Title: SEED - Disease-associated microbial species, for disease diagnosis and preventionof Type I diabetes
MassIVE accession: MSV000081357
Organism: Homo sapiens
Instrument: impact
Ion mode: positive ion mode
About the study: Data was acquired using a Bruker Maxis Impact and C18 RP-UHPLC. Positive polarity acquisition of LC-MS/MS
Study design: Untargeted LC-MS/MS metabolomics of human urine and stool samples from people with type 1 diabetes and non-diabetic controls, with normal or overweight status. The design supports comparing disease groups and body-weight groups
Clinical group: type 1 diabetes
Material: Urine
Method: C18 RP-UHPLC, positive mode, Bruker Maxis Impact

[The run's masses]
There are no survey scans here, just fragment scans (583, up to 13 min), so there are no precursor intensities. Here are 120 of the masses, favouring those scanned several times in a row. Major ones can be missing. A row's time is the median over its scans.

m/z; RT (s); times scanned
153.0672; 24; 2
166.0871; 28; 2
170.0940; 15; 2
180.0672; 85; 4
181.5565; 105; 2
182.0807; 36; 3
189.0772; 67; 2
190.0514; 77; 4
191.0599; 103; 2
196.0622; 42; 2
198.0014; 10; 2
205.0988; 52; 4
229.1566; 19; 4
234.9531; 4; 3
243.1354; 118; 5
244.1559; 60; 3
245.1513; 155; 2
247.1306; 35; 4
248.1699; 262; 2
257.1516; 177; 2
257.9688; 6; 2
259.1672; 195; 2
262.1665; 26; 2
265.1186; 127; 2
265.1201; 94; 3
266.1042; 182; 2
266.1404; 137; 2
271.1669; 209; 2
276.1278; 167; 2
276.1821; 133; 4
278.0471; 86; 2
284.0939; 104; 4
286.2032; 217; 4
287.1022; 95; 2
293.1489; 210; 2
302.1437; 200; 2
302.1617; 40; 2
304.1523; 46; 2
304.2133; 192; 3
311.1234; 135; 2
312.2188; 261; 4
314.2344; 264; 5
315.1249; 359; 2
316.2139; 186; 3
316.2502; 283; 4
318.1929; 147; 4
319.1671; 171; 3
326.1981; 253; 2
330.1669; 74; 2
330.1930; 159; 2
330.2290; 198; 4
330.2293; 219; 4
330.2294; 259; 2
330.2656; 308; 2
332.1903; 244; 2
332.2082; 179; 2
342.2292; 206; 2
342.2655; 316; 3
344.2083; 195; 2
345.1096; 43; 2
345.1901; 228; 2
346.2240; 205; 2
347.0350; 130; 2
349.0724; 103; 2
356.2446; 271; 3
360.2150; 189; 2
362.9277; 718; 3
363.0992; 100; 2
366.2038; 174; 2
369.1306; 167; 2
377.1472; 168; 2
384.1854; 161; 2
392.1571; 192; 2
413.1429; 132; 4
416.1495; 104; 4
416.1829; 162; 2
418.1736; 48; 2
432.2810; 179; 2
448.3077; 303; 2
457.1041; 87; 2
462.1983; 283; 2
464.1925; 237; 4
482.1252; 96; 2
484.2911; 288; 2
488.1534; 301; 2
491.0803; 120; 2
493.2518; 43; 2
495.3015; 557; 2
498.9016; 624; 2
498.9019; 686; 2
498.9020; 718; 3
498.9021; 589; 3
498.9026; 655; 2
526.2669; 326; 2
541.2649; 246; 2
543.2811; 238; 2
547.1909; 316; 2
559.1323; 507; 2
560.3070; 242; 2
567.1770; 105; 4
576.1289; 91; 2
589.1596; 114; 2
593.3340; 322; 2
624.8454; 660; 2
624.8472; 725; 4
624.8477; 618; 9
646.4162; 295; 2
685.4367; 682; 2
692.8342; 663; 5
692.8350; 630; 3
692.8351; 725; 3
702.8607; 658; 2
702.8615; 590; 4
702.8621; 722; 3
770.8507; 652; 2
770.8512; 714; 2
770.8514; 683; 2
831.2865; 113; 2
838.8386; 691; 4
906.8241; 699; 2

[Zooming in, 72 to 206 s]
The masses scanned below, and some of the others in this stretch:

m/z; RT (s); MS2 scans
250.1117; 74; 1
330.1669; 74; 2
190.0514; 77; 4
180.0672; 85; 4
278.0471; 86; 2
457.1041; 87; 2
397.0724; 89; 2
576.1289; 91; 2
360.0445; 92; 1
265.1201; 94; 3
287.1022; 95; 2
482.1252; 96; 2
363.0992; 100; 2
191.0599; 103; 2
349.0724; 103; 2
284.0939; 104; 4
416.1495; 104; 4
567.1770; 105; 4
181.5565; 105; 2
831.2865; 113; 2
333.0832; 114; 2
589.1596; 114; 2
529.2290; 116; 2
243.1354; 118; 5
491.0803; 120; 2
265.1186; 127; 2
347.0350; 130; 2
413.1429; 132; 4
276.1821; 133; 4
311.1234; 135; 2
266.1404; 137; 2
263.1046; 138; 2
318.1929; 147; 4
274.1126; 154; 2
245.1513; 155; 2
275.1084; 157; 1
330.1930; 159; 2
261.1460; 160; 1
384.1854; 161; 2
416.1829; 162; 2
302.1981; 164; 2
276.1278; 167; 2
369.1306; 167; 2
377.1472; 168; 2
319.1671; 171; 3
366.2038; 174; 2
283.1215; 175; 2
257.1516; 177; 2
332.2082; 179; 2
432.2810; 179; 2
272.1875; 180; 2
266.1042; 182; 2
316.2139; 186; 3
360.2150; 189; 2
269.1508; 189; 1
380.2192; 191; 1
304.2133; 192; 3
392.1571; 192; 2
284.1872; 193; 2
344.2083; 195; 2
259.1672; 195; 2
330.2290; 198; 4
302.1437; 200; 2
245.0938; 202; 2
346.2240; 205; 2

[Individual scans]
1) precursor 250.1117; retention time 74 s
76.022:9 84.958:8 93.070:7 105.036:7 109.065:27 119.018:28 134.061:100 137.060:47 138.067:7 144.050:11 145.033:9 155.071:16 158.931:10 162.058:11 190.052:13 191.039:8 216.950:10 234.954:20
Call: Tentative formulas, best first: C10H20NO4S+ 0.39. Small ions: 93.070 C7H9+.

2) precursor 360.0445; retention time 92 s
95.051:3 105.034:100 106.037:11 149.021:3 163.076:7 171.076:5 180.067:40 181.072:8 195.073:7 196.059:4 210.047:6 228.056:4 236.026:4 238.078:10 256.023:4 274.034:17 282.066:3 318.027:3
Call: Unassigned.

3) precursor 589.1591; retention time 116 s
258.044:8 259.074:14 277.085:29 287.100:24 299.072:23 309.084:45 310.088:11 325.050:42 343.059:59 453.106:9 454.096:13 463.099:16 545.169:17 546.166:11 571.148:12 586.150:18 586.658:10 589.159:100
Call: Tentative formulas, best first: C29H25N4O10+ 0.11. Mass differences fit H2O to 571.148, CO2 to 545.169.

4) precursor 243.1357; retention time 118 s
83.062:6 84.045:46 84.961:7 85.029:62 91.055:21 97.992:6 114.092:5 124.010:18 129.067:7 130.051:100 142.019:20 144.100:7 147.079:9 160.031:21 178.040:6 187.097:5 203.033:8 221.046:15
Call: Likely formula C11H18N2O4 ([M+H]+, ion C11H19N2O4+). Estimated probability 0.91. Likely class: Carboxylic acids and derivatives.
Chance of each structure for C11H18N2O4 [M+H]+:
5-amino-2-(hex-2-enoylamino)-5-oxopentanoic acid, CCCC=CC(=O)NC(CCC(N)=O)C(=O)O (in silico): 19%
other: 81%
Assigned peaks:
m/z 187.097 C9H15O4+
m/z 130.051 C5H8NO3+
m/z 129.067 C5H9N2O2+
m/z 114.092 C6H12NO+
m/z 91.055 C7H7+
m/z 85.029 C4H5O2+
m/z 84.045 C4H6NO+
m/z 83.062 C4H7N2+

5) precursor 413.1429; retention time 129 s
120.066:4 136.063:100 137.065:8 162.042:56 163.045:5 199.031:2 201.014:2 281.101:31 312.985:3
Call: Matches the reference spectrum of N6-Threonylcarbamoyladenosine. Formula C15H20N6O8, ion [M+H]+, structure CC(O)C(NC(=O)Nc1ncnc2c1ncn2C1OC(CO)C(O)C1O)C(=O)O. No standard was run, so an isomer is possible. (Nucleosides, nucleotides, and analogues / Purine nucleosides).
Assigned peaks:
m/z 281.101 C10H13N6O4+ from *n1cnc2c(NC(=O)NC(C(=O)O)C(C)O)ncnc21
m/z 120.066 C4H10NO3+ from *NC(C(=O)O)C(C)O

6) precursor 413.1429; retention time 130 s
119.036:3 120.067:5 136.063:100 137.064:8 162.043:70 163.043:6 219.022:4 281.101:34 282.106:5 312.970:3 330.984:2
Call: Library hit: N6-Threonylcarbamoyladenosine; C15H20N6O8; [M+H]+; CC(O)C(NC(=O)Nc1ncnc2c1ncn2C1OC(CO)C(O)C1O)C(=O)O. (Nucleosides, nucleotides, and analogues / Purine nucleosides).
Assigned peaks:
m/z 281.101 C10H13N6O4+ from *n1cnc2c(NC(=O)NC(C(=O)O)C(C)O)ncnc21
m/z 162.043 C6H4N5O+
m/z 136.063 C5H6N5+ protonated adenine
m/z 120.067 C4H10NO3+ from *NC(C(=O)O)C(C)O
m/z 119.036 C5H3N4+

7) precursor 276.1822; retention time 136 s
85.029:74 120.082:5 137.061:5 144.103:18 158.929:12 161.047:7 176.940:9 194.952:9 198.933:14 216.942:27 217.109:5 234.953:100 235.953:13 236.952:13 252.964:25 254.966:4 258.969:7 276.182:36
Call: CAR 6:0;O, C13H25NO5, [M+H]+; acylcarnitine by its class-specific fragments. Only the carbons, unsaturation and extra oxygens of the chain are known.
Assigned peaks:
m/z 276.182 C13H26NO5+ (precursor)
m/z 217.109 C10H17O5+
m/z 161.047 C6H9O5+
m/z 144.103 C7H14NO2+
m/z 137.061 C8H9O2+
m/z 120.082 C8H10N+
m/z 85.029 C4H5O2+

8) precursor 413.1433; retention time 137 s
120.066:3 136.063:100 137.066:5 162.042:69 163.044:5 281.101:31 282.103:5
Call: [M+H]+ of N6-Threonylcarbamoyladenosine (C15H20N6O8); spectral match. C(O)C1OC(n2cnc3c(NC(=O)NC(C(=O)O)C(C)O)ncnc32)C(O)C1O Stereochemistry is not determined. Compound class: Nucleosides, nucleotides, and analogues > Purine nucleosides.
Assigned peaks:
m/z 281.101 C10H13N6O4+ from *n1cnc2c(NC(=O)NC(C(=O)O)C(C)O)ncnc21
m/z 162.042 C6H4N5O+
m/z 120.066 C4H10NO3+ from *NC(C(=O)O)C(C)O

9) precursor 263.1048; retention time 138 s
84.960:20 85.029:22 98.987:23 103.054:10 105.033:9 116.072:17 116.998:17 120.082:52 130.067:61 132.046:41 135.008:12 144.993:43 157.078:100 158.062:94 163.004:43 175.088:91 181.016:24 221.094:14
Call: Likely formula C13H14N2O4 ([M+H]+, ion C13H15N2O4+). Estimated probability 0.99.
Assigned peaks:
m/z 221.094 C11H13N2O3+
m/z 175.088 C10H11N2O+
m/z 158.062 C10H8NO+
m/z 157.078 C10H9N2+
m/z 132.046 C8H6NO+
m/z 130.067 C9H8N+
m/z 120.082 C8H10N+
m/z 116.072 C5H10NO2+
m/z 105.033 C7H5O+
m/z 103.054 C8H7+
m/z 85.029 C4H5O2+

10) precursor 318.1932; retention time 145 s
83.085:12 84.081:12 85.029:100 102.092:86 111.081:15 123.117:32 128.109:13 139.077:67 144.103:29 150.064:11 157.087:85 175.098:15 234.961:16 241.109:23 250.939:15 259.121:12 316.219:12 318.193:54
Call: acylcarnitine; CAR 8:1;O2; C15H27NO6; [M+H]+.
Assigned peaks:
m/z 318.193 C15H28NO6+ (precursor)
m/z 259.121 C12H19O6+
m/z 241.109 C12H17O5+
m/z 175.098 C8H15O4+
m/z 157.087 C8H13O3+
m/z 144.103 C7H14NO2+
m/z 139.077 C8H11O2+
m/z 128.109 C7H14NO+
m/z 123.117 C9H15+
m/z 111.081 C7H11O+
m/z 102.092 C5H12NO+
m/z 85.029 C4H5O2+
m/z 84.081 C5H10N+
m/z 83.085 C6H11+

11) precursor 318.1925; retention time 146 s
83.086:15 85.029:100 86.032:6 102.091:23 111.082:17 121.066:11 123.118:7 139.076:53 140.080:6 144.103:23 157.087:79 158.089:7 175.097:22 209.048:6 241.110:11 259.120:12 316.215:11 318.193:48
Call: acylcarnitine; CAR 8:1;O2; C15H27NO6; [M+H]+.
Assigned peaks:
m/z 318.193 C15H28NO6+ (precursor)
m/z 259.120 C12H19O6+
m/z 241.110 C12H17O5+
m/z 175.097 C8H15O4+
m/z 157.087 C8H13O3+
m/z 144.103 C7H14NO2+
m/z 139.076 C8H11O2+
m/z 123.118 C9H15+
m/z 121.066 C8H9O+
m/z 111.082 C7H11O+
m/z 102.091 C5H12NO+
m/z 85.029 C4H5O2+
m/z 83.086 C6H11+

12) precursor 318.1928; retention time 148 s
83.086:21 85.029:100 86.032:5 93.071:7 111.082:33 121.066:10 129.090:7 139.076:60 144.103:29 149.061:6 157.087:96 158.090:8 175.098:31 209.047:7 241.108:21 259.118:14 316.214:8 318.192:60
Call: Lipid: CAR 8:1;O2 (C15H27NO6, [M+H]+). The places of the oxygens and of any double bond are not determined.
Assigned peaks:
m/z 318.192 C15H28NO6+ (precursor)
m/z 259.118 C12H19O6+
m/z 241.108 C12H17O5+
m/z 175.098 C8H15O4+
m/z 157.087 C8H13O3+
m/z 149.061 C9H9O2+
m/z 144.103 C7H14NO2+
m/z 139.076 C8H11O2+
m/z 121.066 C8H9O+
m/z 111.082 C7H11O+
m/z 93.071 C7H9+
m/z 85.029 C4H5O2+
m/z 83.086 C6H11+

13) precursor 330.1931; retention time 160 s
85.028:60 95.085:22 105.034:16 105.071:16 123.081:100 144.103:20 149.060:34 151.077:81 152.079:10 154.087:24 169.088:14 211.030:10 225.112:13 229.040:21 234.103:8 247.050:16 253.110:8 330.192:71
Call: [M+H]+ of CAR 9:2;O2, C16H27NO6 (rule-based lipid annotation).
Assigned peaks:
m/z 330.192 C16H28NO6+ (precursor)
m/z 253.110 C13H17O5+
m/z 225.112 C12H17O4+
m/z 169.088 C9H13O3+
m/z 154.087 C8H12NO2+
m/z 151.077 C9H11O2+
m/z 149.060 C9H9O2+
m/z 144.103 C7H14NO2+
m/z 123.081 C8H11O+
m/z 105.071 C8H9+
m/z 105.034 C7H5O+
m/z 95.085 C7H11+
m/z 85.028 C4H5O2+

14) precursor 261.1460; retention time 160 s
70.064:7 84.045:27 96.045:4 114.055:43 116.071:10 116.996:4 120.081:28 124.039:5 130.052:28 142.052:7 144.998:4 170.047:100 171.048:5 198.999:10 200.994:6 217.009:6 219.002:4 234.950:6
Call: Small ions: 116.071 C5H10NO2+, 70.064 C4H8N+.

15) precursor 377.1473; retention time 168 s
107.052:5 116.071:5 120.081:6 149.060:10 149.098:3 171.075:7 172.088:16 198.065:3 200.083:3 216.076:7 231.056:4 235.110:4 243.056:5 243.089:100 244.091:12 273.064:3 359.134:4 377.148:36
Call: [M+H]+ of C17H20N4O6: Riboflavin, Cc1cc2nc3c(=O)[nH]c(=O)nc-3n(CC(O)C(O)C(O)CO)c2cc1C. Estimated probability 0.91. Likely class: Pteridines and derivatives.
Chance of each structure for C17H20N4O6 [M+H]+:
Riboflavin, Cc1cc2nc3c(=O)[nH]c(=O)nc-3n(CC(O)C(O)C(O)CO)c2cc1C: 91%
other: 9%
Assigned peaks:
m/z 377.148 C17H21N4O6+ (precursor)
m/z 172.088 C10H10N3+
m/z 149.060 C9H9O2+
m/z 120.081 C8H10N+
m/z 116.071 C5H10NO2+

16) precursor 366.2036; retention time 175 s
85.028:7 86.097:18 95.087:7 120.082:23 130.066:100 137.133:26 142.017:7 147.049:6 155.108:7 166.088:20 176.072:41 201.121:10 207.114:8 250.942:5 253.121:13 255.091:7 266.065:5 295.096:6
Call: Likely formula C18H27N3O5 ([M+H]+, ion C18H28N3O5+). Estimated probability 0.96. Likely class: Polypeptides.
Chance of each structure for C18H27N3O5 [M+H]+:
Leu-Ser-Phe, CC(C)CC(N)C(=O)NC(CO)C(=O)NC(Cc1ccccc1)C(=O)O: 15%
Ile-Ser-Phe, CCC(C)C(N)C(=O)NC(CO)C(=O)NC(Cc1ccccc1)C(=O)O: 7%
other: 78%
Assigned peaks:
m/z 253.121 C12H17N2O4+
m/z 207.114 C11H15N2O2+
m/z 176.072 C10H10NO2+
m/z 166.088 C9H12NO2+
m/z 155.108 C9H15O2+
m/z 137.133 C10H17+
m/z 130.066 C9H8N+
m/z 120.082 C8H10N+
m/z 95.087 C7H11+
m/z 86.097 C5H12N+
m/z 85.028 C4H5O2+

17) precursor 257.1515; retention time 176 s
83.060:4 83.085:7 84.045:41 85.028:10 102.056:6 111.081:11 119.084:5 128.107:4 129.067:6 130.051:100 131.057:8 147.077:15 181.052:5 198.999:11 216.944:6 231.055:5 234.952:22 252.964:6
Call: Likely formula C12H20N2O4 ([M+H]+, ion C12H21N2O4+). Estimated probability 0.95. Likely class: Carboxylic acids and derivatives.
Chance of each structure for C12H20N2O4 [M+H]+:
N(2)-[(2E)-3-methylhex-2-enoyl]-glutamine, CCCC(C)=CC(=O)NC(CCC(N)=O)C(=O)O: 15%
5-amino-2-(hept-2-enoylamino)-5-oxopentanoic acid, CCCCC=CC(=O)NC(CCC(N)=O)C(=O)O (in silico): 14%
other: 71%
Assigned peaks:
m/z 147.077 C5H11N2O3+
m/z 130.051 C5H8NO3+
m/z 129.067 C5H9N2O2+
m/z 128.107 C7H14NO+
m/z 111.081 C7H11O+
m/z 102.056 C4H8NO2+
m/z 85.028 C4H5O2+
m/z 84.045 C4H6NO+
m/z 83.085 C6H11+
m/z 83.060 C4H7N2+

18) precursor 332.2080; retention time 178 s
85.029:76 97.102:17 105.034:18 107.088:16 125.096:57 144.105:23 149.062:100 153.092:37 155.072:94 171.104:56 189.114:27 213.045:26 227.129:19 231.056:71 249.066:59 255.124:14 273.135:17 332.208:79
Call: The ion is C16H30NO6+. Estimated probability 0.99.
Assigned peaks:
m/z 332.208 C16H30NO6+ (precursor)
m/z 273.135 C13H21O6+
m/z 255.124 C13H19O5+
m/z 227.129 C12H19O4+
m/z 189.114 C9H17O4+
m/z 171.104 C9H15O3+
m/z 155.072 C8H11O3+
m/z 153.092 C9H13O2+
m/z 149.062 C9H9O2+
m/z 125.096 C8H13O+
m/z 107.088 C8H11+
m/z 105.034 C7H5O+
m/z 97.102 C7H13+
m/z 85.029 C4H5O2+

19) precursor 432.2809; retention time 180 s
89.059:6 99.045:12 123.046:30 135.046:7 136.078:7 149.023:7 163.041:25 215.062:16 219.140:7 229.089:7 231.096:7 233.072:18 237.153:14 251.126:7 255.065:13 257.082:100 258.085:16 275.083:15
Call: The ion is C18H42NO10+. This scan alone may not settle the call. Much of the strong signal is not assigned to this ion.

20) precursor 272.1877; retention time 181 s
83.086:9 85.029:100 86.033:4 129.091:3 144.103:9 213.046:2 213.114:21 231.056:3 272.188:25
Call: Level 3: CAR 7:1 | C14H25NO4 | [M+H]+.
Assigned peaks:
m/z 272.188 C14H26NO4+ (precursor)
m/z 213.114 C11H17O4+
m/z 144.103 C7H14NO2+
m/z 85.029 C4H5O2+
m/z 83.086 C6H11+

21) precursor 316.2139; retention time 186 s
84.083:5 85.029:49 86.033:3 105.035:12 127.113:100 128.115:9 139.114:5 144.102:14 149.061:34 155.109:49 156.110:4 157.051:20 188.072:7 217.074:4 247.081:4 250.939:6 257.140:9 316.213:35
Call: [M+H]+ of CAR 9:1;O, C16H29NO5 (rule-based lipid annotation). The places of the oxygens and of any double bond are not determined.
Assigned peaks:
m/z 316.213 C16H30NO5+ (precursor)
m/z 257.140 C13H21O5+
m/z 157.051 C7H9O4+
m/z 155.109 C9H15O2+
m/z 149.061 C9H9O2+
m/z 144.102 C7H14NO2+
m/z 139.114 C9H15O+
m/z 127.113 C8H15O+
m/z 105.035 C7H5O+
m/z 85.029 C4H5O2+
m/z 84.083 C5H10N+

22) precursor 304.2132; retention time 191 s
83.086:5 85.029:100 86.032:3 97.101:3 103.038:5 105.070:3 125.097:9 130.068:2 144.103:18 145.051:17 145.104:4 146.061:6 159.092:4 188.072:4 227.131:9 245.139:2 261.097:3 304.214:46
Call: Lipid: CAR 8:0;O (C15H29NO5, [M+H]+).
Assigned peaks:
m/z 304.214 C15H30NO5+ (precursor)
m/z 227.131 C12H19O4+
m/z 146.061 C9H8NO+
m/z 145.051 C6H9O4+
m/z 144.103 C7H14NO2+
m/z 125.097 C8H13O+
m/z 103.038 C4H7O3+
m/z 85.029 C4H5O2+
m/z 83.086 C6H11+

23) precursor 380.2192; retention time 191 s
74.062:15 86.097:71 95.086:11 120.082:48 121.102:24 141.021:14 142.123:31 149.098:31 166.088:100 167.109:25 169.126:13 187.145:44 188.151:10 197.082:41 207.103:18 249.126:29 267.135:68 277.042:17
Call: Tentative composition C19H30N3O5+. Estimated probability 0.52.
Chance of each structure for C19H29N3O5 [M+H]+:
Ile-Thr-Phe, CCC(C)C(N)C(=O)NC(C(=O)NC(Cc1ccccc1)C(=O)O)C(C)O: 15%
Leu-Thr-Phe, CC(C)CC(N)C(=O)NC(C(=O)NC(Cc1ccccc1)C(=O)O)C(C)O: 9%
Thr-Leu-Phe, CC(C)CC(NC(=O)C(N)C(C)O)C(=O)NC(Cc1ccccc1)C(=O)O: 6%
Thr-Ile-Phe, CCC(C)C(NC(=O)C(N)C(C)O)C(=O)NC(Cc1ccccc1)C(=O)O: 6%
other: 64%
Assigned peaks:
m/z 267.135 C13H19N2O4+
m/z 249.126 C13H17N2O3+
m/z 207.103 C12H15O3+
m/z 197.082 C10H13O4+
m/z 187.145 C9H19N2O2+
m/z 167.109 C10H15O2+
m/z 166.088 C9H12NO2+
m/z 149.098 C10H13O+
m/z 142.123 C8H16NO+
m/z 121.102 C9H13+
m/z 120.082 C8H10N+
m/z 95.086 C7H11+
m/z 86.097 C5H12N+
m/z 74.062 C3H8NO+

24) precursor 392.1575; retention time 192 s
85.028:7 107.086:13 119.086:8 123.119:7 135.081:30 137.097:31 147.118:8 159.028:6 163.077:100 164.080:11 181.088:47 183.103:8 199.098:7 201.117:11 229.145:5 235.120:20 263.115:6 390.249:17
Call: Likely formula C16H22O10 ([M+NH4]+, ion C16H26NO10+). Estimated probability 0.97.
Assigned peaks:
m/z 263.115 C11H19O7+
m/z 235.120 C10H19O6+
m/z 229.145 C12H21O4+
m/z 199.098 C10H15O4+
m/z 183.103 C10H15O3+
m/z 181.088 C10H13O3+
m/z 163.077 C10H11O2+
m/z 147.118 C11H15+
m/z 137.097 C9H13O+
m/z 135.081 C9H11O+
m/z 119.086 C9H11+
m/z 107.086 C8H11+
m/z 85.028 C4H5O2+

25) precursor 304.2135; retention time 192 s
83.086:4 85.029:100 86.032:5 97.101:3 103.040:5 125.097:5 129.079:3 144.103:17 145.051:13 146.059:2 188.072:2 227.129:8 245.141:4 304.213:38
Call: CAR 8:0;O, C15H29NO5, [M+H]+; acylcarnitine by its class-specific fragments. The places of the oxygens and of any double bond are not determined.
Assigned peaks:
m/z 304.213 C15H30NO5+ (precursor)
m/z 245.141 C12H21O5+
m/z 227.129 C12H19O4+
m/z 145.051 C6H9O4+
m/z 144.103 C7H14NO2+
m/z 125.097 C8H13O+
m/z 103.040 C4H7O3+
m/z 85.029 C4H5O2+
m/z 83.086 C6H11+

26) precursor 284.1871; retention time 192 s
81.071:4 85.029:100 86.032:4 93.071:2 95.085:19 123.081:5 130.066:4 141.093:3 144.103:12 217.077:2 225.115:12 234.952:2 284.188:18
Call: acylcarnitine; CAR 8:2; C15H25NO4; [M+H]+.
Assigned peaks:
m/z 284.188 C15H26NO4+ (precursor)
m/z 225.115 C12H17O4+
m/z 144.103 C7H14NO2+
m/z 123.081 C8H11O+
m/z 95.085 C7H11+
m/z 85.029 C4H5O2+
m/z 81.071 C6H9+

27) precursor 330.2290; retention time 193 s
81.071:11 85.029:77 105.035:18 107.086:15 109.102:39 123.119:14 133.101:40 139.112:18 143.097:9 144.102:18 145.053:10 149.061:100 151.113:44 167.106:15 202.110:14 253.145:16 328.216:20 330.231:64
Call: Fragments are those of a acylcarnitine. Mass fits CAR 10:1;O, C17H31NO5, as [M+H]+. Only the carbons, unsaturation and extra oxygens of the chain are known.
Assigned peaks:
m/z 330.231 C17H32NO5+ (precursor)
m/z 253.145 C14H21O4+
m/z 202.110 C9H16NO4+
m/z 151.113 C10H15O+
m/z 149.061 C9H9O2+
m/z 144.102 C7H14NO2+
m/z 139.112 C9H15O+
m/z 133.101 C10H13+
m/z 123.119 C9H15+
m/z 109.102 C8H13+
m/z 107.086 C8H11+
m/z 105.035 C7H5O+
m/z 85.029 C4H5O2+
m/z 81.071 C6H9+

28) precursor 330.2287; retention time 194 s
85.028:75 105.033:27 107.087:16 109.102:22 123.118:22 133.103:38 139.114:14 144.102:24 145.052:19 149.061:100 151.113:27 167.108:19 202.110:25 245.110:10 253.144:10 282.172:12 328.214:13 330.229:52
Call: CAR 10:1;O, C17H31NO5, [M+H]+; acylcarnitine by its class-specific fragments.
Assigned peaks:
m/z 330.229 C17H32NO5+ (precursor)
m/z 282.172 C15H24NO4+
m/z 253.144 C14H21O4+
m/z 202.110 C9H16NO4+
m/z 167.108 C10H15O2+
m/z 151.113 C10H15O+
m/z 149.061 C9H9O2+
m/z 145.052 C6H9O4+
m/z 144.102 C7H14NO2+
m/z 133.103 C10H13+
m/z 123.118 C9H15+
m/z 109.102 C8H13+
m/z 107.087 C8H11+
m/z 105.033 C7H5O+
m/z 85.028 C4H5O2+

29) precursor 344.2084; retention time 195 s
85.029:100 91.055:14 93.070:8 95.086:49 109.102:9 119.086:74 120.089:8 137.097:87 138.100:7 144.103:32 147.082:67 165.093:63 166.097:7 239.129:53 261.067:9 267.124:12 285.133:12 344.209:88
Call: [M+H]+ of CAR 10:2;O2, C17H29NO6 (rule-based lipid annotation).
Assigned peaks:
m/z 344.209 C17H30NO6+ (precursor)
m/z 285.133 C14H21O6+
m/z 267.124 C14H19O5+
m/z 239.129 C13H19O4+
m/z 165.093 C10H13O2+
m/z 147.082 C10H11O+
m/z 144.103 C7H14NO2+
m/z 137.097 C9H13O+
m/z 119.086 C9H11+
m/z 109.102 C8H13+
m/z 95.086 C7H11+
m/z 93.070 C7H9+
m/z 91.055 C7H7+
m/z 85.029 C4H5O2+

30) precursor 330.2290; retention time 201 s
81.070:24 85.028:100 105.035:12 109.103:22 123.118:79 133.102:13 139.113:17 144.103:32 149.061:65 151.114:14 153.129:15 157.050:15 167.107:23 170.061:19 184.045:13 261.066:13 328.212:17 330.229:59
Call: Level 3: CAR 10:1;O | C17H31NO5 | [M+H]+.
Assigned peaks:
m/z 330.229 C17H32NO5+ (precursor)
m/z 167.107 C10H15O2+
m/z 157.050 C7H9O4+
m/z 153.129 C10H17O+
m/z 151.114 C10H15O+
m/z 149.061 C9H9O2+
m/z 144.103 C7H14NO2+
m/z 139.113 C9H15O+
m/z 133.102 C10H13+
m/z 123.118 C9H15+
m/z 109.103 C8H13+
m/z 105.035 C7H5O+
m/z 85.028 C4H5O2+
m/z 81.070 C6H9+

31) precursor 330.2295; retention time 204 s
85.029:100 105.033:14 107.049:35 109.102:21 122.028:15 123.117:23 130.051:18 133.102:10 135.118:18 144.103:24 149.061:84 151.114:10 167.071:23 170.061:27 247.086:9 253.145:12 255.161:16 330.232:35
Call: [M+H]+ of CAR 10:1;O, C17H31NO5 (rule-based lipid annotation). Only the carbons, unsaturation and extra oxygens of the chain are known.
Assigned peaks:
m/z 330.232 C17H32NO5+ (precursor)
m/z 255.161 C14H23O4+
m/z 253.145 C14H21O4+
m/z 167.071 C9H11O3+
m/z 151.114 C10H15O+
m/z 149.061 C9H9O2+
m/z 144.103 C7H14NO2+
m/z 135.118 C10H15+
m/z 133.102 C10H13+
m/z 130.051 C5H8NO3+
m/z 123.117 C9H15+
m/z 109.102 C8H13+
m/z 107.049 C7H7O+
m/z 105.033 C7H5O+
m/z 85.029 C4H5O2+

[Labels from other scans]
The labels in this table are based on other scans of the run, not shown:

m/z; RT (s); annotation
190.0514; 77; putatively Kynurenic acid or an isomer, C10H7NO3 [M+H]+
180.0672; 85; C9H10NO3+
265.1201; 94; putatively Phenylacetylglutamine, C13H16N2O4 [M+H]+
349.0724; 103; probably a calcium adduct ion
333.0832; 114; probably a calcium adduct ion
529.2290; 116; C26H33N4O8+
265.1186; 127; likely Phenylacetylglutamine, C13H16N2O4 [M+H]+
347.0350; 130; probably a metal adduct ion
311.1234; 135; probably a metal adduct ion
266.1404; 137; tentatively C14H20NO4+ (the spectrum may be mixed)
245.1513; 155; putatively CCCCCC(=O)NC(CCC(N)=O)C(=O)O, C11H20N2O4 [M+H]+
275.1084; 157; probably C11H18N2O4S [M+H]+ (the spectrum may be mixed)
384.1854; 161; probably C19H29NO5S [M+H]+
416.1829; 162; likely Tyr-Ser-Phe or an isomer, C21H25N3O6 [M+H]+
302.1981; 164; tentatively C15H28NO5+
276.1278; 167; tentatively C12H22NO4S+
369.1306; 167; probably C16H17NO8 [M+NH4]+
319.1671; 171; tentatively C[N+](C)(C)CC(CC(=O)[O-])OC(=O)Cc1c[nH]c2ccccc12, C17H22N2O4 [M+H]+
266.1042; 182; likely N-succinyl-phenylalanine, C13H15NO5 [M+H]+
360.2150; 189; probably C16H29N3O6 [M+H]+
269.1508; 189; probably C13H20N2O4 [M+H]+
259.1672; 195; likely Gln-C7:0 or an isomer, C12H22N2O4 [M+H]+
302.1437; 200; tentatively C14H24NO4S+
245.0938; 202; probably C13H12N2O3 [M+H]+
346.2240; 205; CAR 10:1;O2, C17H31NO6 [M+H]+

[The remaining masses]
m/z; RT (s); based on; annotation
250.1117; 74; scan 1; not assigned
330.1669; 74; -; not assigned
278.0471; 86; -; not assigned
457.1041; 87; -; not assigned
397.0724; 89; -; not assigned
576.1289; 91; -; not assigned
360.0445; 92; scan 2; not assigned
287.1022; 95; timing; probably [M+Na]+ of the molecule that gives 265.1201 (putatively Phenylacetylglutamine)
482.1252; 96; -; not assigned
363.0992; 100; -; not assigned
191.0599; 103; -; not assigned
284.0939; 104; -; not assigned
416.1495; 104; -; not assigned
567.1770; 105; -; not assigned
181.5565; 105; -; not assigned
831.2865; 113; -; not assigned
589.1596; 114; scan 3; not assigned
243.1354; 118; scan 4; probably C11H18N2O4 [M+H]+
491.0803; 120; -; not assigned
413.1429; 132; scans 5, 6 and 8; putatively N6-Threonylcarbamoyladenosine, C15H20N6O8 [M+H]+
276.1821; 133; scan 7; CAR 6:0;O, C13H25NO5 [M+H]+
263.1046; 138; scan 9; probably C13H14N2O4 [M+H]+
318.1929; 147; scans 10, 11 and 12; CAR 8:1;O2, C15H27NO6 [M+H]+
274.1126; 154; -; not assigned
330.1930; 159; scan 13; CAR 9:2;O2, C16H27NO6 [M+H]+
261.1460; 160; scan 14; not assigned
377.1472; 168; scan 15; Riboflavin, C17H20N4O6 [M+H]+
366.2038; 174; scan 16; probably C18H27N3O5 [M+H]+
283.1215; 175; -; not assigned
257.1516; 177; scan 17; probably C12H20N2O4 [M+H]+
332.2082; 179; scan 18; C16H30NO6+
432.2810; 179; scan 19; probably C18H42NO10+ (the spectrum may be mixed)
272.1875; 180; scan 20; CAR 7:1, C14H25NO4 [M+H]+
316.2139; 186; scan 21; CAR 9:1;O, C16H29NO5 [M+H]+
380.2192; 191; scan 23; tentatively C19H30N3O5+
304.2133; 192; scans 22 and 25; CAR 8:0;O, C15H29NO5 [M+H]+
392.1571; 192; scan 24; probably C16H22O10 [M+NH4]+
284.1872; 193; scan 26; CAR 8:2, C15H25NO4 [M+H]+
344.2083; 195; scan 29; CAR 10:2;O2, C17H29NO6 [M+H]+
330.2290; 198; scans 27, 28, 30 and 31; CAR 10:1;O, C17H31NO5 [M+H]+

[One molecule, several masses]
- At 94 s, 2 masses probably come from one molecule, putatively Phenylacetylglutamine (C13H16N2O4): 265.1201 [M+H]+ and 287.1022 [M+Na]+.